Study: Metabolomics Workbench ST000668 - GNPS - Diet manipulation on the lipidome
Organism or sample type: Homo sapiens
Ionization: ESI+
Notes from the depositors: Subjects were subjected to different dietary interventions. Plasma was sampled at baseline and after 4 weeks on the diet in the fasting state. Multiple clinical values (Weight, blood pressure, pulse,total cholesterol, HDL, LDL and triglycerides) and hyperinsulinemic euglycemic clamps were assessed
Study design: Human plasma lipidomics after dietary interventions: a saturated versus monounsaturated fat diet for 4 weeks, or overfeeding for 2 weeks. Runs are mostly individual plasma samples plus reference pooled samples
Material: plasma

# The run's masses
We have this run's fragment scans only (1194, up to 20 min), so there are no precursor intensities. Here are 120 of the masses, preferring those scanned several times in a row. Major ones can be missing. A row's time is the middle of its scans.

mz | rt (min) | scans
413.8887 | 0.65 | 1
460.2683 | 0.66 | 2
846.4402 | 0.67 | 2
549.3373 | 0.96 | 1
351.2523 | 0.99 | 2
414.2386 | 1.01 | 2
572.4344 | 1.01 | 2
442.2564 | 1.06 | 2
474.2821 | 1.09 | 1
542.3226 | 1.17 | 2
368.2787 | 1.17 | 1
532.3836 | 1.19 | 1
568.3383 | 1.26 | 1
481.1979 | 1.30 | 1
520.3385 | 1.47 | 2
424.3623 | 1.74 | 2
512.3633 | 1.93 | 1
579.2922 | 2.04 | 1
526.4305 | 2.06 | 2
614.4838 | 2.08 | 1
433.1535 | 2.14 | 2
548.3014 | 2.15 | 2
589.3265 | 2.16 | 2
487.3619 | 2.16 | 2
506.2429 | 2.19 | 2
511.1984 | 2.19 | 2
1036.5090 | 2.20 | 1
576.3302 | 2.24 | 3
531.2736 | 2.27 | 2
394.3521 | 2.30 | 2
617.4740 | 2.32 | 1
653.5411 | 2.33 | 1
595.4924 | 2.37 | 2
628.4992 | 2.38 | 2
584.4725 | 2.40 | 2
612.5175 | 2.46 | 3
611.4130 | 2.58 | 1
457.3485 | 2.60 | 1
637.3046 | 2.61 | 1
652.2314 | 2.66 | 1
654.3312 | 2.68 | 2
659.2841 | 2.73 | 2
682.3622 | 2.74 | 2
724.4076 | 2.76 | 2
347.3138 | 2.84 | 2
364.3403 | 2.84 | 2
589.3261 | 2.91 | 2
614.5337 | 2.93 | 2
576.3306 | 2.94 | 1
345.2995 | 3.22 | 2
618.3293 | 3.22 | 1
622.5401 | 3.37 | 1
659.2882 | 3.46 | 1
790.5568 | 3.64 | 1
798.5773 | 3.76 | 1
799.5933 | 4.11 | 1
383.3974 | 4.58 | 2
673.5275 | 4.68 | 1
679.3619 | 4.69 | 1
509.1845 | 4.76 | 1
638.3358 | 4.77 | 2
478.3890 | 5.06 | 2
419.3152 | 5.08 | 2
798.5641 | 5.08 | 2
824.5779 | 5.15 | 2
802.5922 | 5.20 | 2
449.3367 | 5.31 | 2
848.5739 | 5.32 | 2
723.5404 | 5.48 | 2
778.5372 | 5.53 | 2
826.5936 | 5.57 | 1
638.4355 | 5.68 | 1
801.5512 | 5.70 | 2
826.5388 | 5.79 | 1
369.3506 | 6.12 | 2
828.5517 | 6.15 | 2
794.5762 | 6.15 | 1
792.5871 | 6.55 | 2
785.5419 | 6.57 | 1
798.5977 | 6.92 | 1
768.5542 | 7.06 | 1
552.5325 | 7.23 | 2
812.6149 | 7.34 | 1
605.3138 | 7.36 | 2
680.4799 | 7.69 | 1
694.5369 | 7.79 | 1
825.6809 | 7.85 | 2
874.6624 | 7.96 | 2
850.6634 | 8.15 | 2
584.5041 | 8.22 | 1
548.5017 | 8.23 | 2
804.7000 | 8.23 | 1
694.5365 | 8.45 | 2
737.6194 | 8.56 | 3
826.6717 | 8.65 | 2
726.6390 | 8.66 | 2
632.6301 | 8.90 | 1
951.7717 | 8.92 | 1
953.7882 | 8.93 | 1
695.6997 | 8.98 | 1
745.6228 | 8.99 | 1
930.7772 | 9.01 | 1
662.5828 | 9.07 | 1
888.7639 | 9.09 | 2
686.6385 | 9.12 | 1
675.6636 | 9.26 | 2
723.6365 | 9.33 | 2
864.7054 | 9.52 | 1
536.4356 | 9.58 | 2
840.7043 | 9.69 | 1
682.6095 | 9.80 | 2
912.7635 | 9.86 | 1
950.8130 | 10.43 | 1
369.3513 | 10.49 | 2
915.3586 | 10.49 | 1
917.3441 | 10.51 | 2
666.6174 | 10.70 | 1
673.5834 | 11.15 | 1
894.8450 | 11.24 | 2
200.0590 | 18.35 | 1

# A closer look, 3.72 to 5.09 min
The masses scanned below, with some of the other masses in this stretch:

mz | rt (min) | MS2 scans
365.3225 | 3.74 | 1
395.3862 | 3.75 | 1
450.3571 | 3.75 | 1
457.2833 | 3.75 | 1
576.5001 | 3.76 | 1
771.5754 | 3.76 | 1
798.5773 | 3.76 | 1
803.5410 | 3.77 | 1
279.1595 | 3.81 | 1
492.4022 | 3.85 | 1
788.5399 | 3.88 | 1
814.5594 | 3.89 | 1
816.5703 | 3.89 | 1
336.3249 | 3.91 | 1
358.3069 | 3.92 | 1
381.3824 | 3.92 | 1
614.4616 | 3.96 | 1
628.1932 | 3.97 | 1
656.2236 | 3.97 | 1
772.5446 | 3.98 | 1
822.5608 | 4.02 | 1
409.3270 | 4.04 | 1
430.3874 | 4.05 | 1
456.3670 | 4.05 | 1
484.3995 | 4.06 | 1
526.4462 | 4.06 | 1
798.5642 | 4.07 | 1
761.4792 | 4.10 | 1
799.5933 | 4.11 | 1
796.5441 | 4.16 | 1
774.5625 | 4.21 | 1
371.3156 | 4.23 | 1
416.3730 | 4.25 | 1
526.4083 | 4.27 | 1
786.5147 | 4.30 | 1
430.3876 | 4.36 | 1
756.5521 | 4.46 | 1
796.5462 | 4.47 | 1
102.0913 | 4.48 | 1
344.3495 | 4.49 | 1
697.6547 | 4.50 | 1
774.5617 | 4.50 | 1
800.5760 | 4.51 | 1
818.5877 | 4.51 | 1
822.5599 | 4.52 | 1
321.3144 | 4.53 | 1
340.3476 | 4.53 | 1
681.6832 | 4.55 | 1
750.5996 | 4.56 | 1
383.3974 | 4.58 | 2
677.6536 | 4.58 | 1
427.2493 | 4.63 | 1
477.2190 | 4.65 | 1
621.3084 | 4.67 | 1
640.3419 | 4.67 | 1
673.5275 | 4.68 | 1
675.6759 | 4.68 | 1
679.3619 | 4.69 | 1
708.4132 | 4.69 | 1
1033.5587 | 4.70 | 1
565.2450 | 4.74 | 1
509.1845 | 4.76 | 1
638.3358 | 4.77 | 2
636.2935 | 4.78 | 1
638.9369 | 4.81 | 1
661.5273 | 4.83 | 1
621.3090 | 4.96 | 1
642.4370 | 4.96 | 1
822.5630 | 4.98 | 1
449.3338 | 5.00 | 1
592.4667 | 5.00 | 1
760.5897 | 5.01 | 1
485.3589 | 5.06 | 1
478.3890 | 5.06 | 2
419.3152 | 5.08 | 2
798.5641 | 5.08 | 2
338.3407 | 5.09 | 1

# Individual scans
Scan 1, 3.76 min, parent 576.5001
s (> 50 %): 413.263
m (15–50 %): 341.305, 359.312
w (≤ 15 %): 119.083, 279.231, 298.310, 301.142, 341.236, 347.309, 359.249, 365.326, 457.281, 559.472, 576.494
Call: The ion is C36H66NO4+. A better scan would help confirm this. Much of the strong signal is not assigned to this ion.

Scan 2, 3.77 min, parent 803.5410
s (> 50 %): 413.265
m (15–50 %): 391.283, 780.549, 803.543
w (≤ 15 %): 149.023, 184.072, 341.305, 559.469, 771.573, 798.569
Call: Assigned product ions: 341.305 C21H41O3+, 149.023 C8H5O3+. Ion formula probably C48H76NaO8+. Confidence 0.87.

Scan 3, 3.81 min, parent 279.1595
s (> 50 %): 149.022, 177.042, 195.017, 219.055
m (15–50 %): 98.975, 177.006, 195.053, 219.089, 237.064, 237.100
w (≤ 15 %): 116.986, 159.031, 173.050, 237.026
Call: The ion is C16H23O4+. Much of the strong signal is not assigned to this ion.

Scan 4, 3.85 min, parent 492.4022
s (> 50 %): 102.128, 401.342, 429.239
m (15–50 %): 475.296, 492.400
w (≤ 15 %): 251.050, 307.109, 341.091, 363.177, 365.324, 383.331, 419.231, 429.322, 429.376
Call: Assigned ions: 401.342 C27H45O2+, 383.331 C27H43O+. Ion formula probably C30H54NO4+. Confidence 0.59.

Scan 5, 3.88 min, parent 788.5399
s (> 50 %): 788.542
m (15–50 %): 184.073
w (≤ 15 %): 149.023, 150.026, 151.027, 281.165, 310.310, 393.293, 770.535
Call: The ion is C42H79NO10P+. Confidence 0.92. Class: Glycerophospholipids. A better scan would help confirm this.

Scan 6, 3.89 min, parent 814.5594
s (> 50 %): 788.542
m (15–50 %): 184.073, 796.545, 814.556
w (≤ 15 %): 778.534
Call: Mass differences fit H2O to 796.545. Fragment formulas: 796.545 C44H79NO9P+, 788.542 C42H79NO10P+, 778.534 C44H77NO8P+, 184.073 C5H15NO4P+. Probably PC 36:4;O2, C44H80NO10P, as [M+H]+. Confidence 0.71.

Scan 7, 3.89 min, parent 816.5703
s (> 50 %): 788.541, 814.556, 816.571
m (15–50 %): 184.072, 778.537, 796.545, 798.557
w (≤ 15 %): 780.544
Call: Mass differences fit H2O to 798.557, C2H4 to 788.541.

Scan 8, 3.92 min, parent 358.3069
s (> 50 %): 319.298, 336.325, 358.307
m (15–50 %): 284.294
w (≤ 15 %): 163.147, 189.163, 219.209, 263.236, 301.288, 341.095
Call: The ion is C22H41NNaO+. This ion alone may not settle the call.

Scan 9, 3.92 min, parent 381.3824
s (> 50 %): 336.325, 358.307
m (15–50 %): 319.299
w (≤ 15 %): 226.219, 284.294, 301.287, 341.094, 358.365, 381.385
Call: Mass differences fit C2H7N to 336.325. The ion is C24H49N2O+. A better scan would help confirm this.

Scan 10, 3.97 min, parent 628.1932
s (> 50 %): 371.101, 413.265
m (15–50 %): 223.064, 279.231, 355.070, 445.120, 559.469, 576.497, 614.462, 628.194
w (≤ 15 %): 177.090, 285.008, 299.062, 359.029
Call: Reads as siloxane background ion. A better scan would help confirm this. Confidence 0.93.

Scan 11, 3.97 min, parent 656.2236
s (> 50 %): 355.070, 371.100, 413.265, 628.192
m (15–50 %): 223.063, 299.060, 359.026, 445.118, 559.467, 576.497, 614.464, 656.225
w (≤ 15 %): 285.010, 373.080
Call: Reads as siloxane background ion. Confidence 0.95.

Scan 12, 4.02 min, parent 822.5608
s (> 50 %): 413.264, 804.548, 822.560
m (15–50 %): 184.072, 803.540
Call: Mass differences fit H2O to 804.548. Probably PC 38:6;O, C46H80NO9P, as [M+H]+. A better scan would help confirm this. Confidence 0.80.

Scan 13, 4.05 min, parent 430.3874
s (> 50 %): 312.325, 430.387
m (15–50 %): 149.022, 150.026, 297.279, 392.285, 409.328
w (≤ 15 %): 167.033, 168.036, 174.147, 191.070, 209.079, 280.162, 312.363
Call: Ion C25H52NO4+, likely [M+H]+ of C25H51NO4; structure open.

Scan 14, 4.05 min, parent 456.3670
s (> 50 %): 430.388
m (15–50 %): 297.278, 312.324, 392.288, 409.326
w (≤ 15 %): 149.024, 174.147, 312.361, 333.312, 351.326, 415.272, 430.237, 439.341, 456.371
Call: Mass differences fit NH3 to 439.341. Ion formula probably C26H50NO5+. A better scan would help confirm this. Much of the strong signal is not assigned to this ion.

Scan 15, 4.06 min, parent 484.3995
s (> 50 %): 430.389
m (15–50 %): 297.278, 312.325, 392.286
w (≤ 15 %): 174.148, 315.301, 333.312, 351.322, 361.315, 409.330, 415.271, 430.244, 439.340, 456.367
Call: Mass differences fit C2H4 to 456.367, C2H7N to 439.340. Ranked ion formulas (unconfirmed): C28H54NO5+, score 0.77. If C28H54NO5+: fragments: 430.389 C25H52NO4+, 312.325 C20H42NO+, 297.278 C19H37O2+.

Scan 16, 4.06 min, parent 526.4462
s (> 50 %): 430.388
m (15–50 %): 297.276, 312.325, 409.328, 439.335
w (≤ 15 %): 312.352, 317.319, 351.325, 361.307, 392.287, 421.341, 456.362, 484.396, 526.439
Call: Ranked ion formulas (unconfirmed): C31H60NO5+, score 0.55. If C31H60NO5+: assigned ions: 484.396 C28H54NO5+, 430.388 C25H52NO4+, 409.328 C25H45O4+, 312.325 C20H42NO+.

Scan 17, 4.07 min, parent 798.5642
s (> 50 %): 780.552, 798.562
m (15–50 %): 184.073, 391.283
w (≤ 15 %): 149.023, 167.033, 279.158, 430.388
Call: Peaks explained: 780.552 C44H79NO8P+, 391.283 C24H39O4+, 184.073 C5H15NO4P+. Ion C44H81NO9P+, likely [M+H]+ of C44H80NO9P; structure open. Confidence 0.91. Class: Glycerophospholipids.

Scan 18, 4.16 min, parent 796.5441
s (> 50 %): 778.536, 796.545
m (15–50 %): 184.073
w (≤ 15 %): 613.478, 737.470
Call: Mass differences fit H2O to 778.536, C3H9N to 737.470. Assigned ions: 778.536 C44H77NO8P+, 184.073 C5H15NO4P+. Ion formula probably C44H79NO9P+. Confidence 0.58.

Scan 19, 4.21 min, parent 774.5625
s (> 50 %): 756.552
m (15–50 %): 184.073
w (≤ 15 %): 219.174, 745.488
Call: Mass differences fit H2O to 756.552. Peaks explained: 756.552 C42H79NO8P+, 219.174 C15H23O+, 184.073 C5H15NO4P+. A weak lead: PC 34:2;O, C42H80NO9P, [M+H]+. Confidence 0.53.

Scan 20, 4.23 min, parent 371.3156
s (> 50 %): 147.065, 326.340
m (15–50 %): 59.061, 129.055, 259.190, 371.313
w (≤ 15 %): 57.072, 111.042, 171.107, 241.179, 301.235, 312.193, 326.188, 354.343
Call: The ion is C22H43O4+. A better scan would help confirm this.

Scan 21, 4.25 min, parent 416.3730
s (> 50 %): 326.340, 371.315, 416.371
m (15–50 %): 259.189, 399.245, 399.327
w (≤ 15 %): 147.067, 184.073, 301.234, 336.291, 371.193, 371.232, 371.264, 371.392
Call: Mass differences fit C2H7N to 371.315. Ion formula probably C24H50NO4+. A better scan would help confirm this. Confidence 0.75.

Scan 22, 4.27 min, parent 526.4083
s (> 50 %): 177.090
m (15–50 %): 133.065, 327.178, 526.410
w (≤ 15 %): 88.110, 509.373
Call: Ranked ion formulas (unconfirmed): C30H56NO6+, score 0.54. If C30H56NO6+: fragment formulas: 327.178 C17H27O6+, 177.090 C11H13O2+, 133.065 C9H9O+.

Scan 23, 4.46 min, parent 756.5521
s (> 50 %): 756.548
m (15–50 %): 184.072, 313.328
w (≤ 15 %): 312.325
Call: Peaks explained: 312.325 C20H42NO+, 184.072 C5H15NO4P+. PC 34:3, C42H78NO8P, [M+H]+; phosphatidylcholine by its class-specific fragments. Only the total of carbons and double bonds is known.

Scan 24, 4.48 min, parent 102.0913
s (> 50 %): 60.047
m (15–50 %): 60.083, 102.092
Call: Ion formula probably C5H12NO+. Much of the strong signal is not assigned to this ion.

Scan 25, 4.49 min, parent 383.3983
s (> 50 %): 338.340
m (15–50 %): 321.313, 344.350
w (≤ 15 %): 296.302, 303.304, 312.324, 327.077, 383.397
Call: Mass differences fit C2H7N to 338.340. Assigned ions: 338.340 C22H44NO+, 312.324 C20H42NO+. Ion formula probably C24H51N2O+. Confidence 0.83.

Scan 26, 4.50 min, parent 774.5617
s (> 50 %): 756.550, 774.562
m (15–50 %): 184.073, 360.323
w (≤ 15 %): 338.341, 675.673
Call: Mass differences fit H2O to 756.550. A weak lead: PC 34:2;O, C42H80NO9P, [M+H]+. A better scan would help confirm this. Confidence 0.70.

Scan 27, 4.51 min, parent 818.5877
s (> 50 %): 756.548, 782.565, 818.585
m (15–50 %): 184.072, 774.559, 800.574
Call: Mass differences fit H2O to 800.574, 2 H2O to 782.565.

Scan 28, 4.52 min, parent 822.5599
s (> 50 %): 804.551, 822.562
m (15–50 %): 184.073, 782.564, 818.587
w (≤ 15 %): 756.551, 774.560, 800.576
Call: Mass differences fit H2O to 804.551. Assigned product ions: 804.551 C46H79NO8P+, 756.551 C42H79NO8P+, 184.073 C5H15NO4P+. Probably PC 38:6;O, C46H80NO9P, as [M+H]+. Confidence 0.77.

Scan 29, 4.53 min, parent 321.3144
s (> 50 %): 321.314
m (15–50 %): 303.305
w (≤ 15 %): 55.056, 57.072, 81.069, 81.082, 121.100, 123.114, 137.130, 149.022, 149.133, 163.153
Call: Mass differences fit H2O to 303.305. Fragments: 303.305 C22H39+, 149.133 C11H17+, 81.069 C6H9+. A weak lead: FOH 22:3, C22H40O, [M+H]+.

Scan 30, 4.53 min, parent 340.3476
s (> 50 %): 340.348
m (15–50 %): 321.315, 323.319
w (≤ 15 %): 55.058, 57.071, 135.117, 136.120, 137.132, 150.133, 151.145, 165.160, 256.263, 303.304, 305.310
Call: Mass differences fit NH3 to 323.319, H2O + NH3 to 305.310. Small ions: 137.132 C10H17+, 135.117 C10H15+.

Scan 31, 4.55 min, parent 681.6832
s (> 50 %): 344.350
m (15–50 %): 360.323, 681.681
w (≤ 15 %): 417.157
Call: Ranked ion formulas (unconfirmed): C43H89N2O3+, score 0.70. The first would be C43H88N2O3 as [M+H]+. If C43H89N2O3+: assigned ions: 360.323 C24H42NO+, 344.350 C21H46NO2+.

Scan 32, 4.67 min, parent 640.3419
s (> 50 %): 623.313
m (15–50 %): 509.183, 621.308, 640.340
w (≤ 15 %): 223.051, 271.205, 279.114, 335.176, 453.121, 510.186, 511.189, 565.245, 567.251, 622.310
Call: Mass differences fit NH3 to 623.313. Ranked ion formulas (unconfirmed): C35H50N3O6S+, score 0.09.

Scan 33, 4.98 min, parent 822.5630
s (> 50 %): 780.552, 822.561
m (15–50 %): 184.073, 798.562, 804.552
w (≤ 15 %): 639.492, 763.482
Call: Assigned product ions: 804.552 C46H79NO8P+, 780.552 C44H79NO8P+, 184.073 C5H15NO4P+. Lipid PC 38:6;O (C46H80NO9P, [M+H]+); chains and positions are not fixed. Confidence 0.91.

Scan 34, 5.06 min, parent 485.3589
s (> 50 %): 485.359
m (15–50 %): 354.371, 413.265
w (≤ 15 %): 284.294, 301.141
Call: The ion is C29H50NaO4+. This ion alone may not settle the call. Confidence 0.94.

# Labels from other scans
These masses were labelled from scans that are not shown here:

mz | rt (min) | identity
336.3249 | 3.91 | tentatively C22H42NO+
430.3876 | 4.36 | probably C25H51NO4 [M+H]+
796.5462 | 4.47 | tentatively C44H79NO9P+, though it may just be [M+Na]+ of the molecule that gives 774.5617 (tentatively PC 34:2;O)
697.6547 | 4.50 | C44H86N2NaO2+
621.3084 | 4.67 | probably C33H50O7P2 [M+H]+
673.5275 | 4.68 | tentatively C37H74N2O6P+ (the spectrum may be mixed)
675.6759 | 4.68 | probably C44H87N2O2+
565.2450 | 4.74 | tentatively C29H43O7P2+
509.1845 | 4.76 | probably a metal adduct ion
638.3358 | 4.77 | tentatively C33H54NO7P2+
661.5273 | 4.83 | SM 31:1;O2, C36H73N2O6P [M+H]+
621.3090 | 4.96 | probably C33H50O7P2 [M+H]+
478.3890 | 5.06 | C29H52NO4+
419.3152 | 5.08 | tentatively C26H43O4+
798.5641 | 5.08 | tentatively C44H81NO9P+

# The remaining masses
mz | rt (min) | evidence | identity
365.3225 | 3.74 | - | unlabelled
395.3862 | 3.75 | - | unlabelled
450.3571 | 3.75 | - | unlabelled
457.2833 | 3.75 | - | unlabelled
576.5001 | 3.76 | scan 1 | probably C36H66NO4+ (the spectrum may be mixed)
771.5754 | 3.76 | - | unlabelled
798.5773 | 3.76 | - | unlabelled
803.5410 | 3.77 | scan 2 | tentatively C48H76NaO8+
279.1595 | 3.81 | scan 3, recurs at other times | probably C16H23O4+ (the spectrum may be mixed) (perhaps background, or a peak's tail)
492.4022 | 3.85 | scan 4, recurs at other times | tentatively C30H54NO4+ (perhaps background, or a peak's tail)
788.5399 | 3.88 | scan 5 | probably C42H79NO10P+
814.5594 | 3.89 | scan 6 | likely PC 36:4;O2, C44H80NO10P [M+H]+
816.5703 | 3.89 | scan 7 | unlabelled
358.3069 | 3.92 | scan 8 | probably C22H41NNaO+
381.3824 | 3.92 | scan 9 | probably C24H49N2O+
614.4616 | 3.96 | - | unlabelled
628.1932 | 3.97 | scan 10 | probably a siloxane background ion
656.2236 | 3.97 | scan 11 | probably a siloxane background ion
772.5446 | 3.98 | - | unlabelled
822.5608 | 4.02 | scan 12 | likely PC 38:6;O, C46H80NO9P [M+H]+
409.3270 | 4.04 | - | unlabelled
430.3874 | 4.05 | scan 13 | probably C25H51NO4 [M+H]+
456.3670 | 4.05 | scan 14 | tentatively C26H50NO5+ (the spectrum may be mixed)
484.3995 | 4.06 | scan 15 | unlabelled
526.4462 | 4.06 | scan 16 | unlabelled
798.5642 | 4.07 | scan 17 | probably C44H80NO9P [M+H]+
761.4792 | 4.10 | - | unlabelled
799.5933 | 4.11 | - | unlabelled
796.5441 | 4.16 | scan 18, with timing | tentatively C44H79NO9P+, though it may just be [M+Na]+ of the molecule that gives 774.5625 (tentatively PC 34:2;O)
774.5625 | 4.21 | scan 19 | tentatively PC 34:2;O, C42H80NO9P [M+H]+
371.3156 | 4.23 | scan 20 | probably C22H43O4+
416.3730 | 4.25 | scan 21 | tentatively C24H50NO4+
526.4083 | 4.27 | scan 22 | unlabelled
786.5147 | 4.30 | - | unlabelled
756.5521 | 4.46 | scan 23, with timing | PC 34:3, C42H78NO8P [M+H]+, though it may just be [M+H-H2O]+ of the molecule that gives 774.5617 (tentatively PC 34:2;O)
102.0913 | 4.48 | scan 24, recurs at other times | tentatively C5H12NO+ (the spectrum may be mixed) (perhaps background, or a peak's tail)
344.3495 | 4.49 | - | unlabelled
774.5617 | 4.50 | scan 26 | tentatively PC 34:2;O, C42H80NO9P [M+H]+
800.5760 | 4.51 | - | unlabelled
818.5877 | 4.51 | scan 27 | unlabelled
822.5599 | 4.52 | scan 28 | likely PC 38:6;O, C46H80NO9P [M+H]+
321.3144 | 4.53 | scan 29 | tentatively FOH 22:3, C22H40O [M+H]+
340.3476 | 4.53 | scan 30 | unlabelled
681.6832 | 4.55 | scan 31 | unlabelled
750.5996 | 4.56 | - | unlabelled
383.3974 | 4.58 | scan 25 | tentatively C24H51N2O+
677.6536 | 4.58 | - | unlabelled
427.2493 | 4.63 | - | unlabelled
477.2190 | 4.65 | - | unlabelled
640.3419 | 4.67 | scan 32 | unlabelled
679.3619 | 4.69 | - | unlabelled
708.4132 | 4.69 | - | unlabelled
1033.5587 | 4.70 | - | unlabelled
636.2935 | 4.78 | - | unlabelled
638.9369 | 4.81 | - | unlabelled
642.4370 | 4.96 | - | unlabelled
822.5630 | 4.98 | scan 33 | PC 38:6;O, C46H80NO9P [M+H]+
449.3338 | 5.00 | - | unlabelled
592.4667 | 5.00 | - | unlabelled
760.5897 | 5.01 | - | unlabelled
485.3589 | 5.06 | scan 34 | probably C29H50NaO4+
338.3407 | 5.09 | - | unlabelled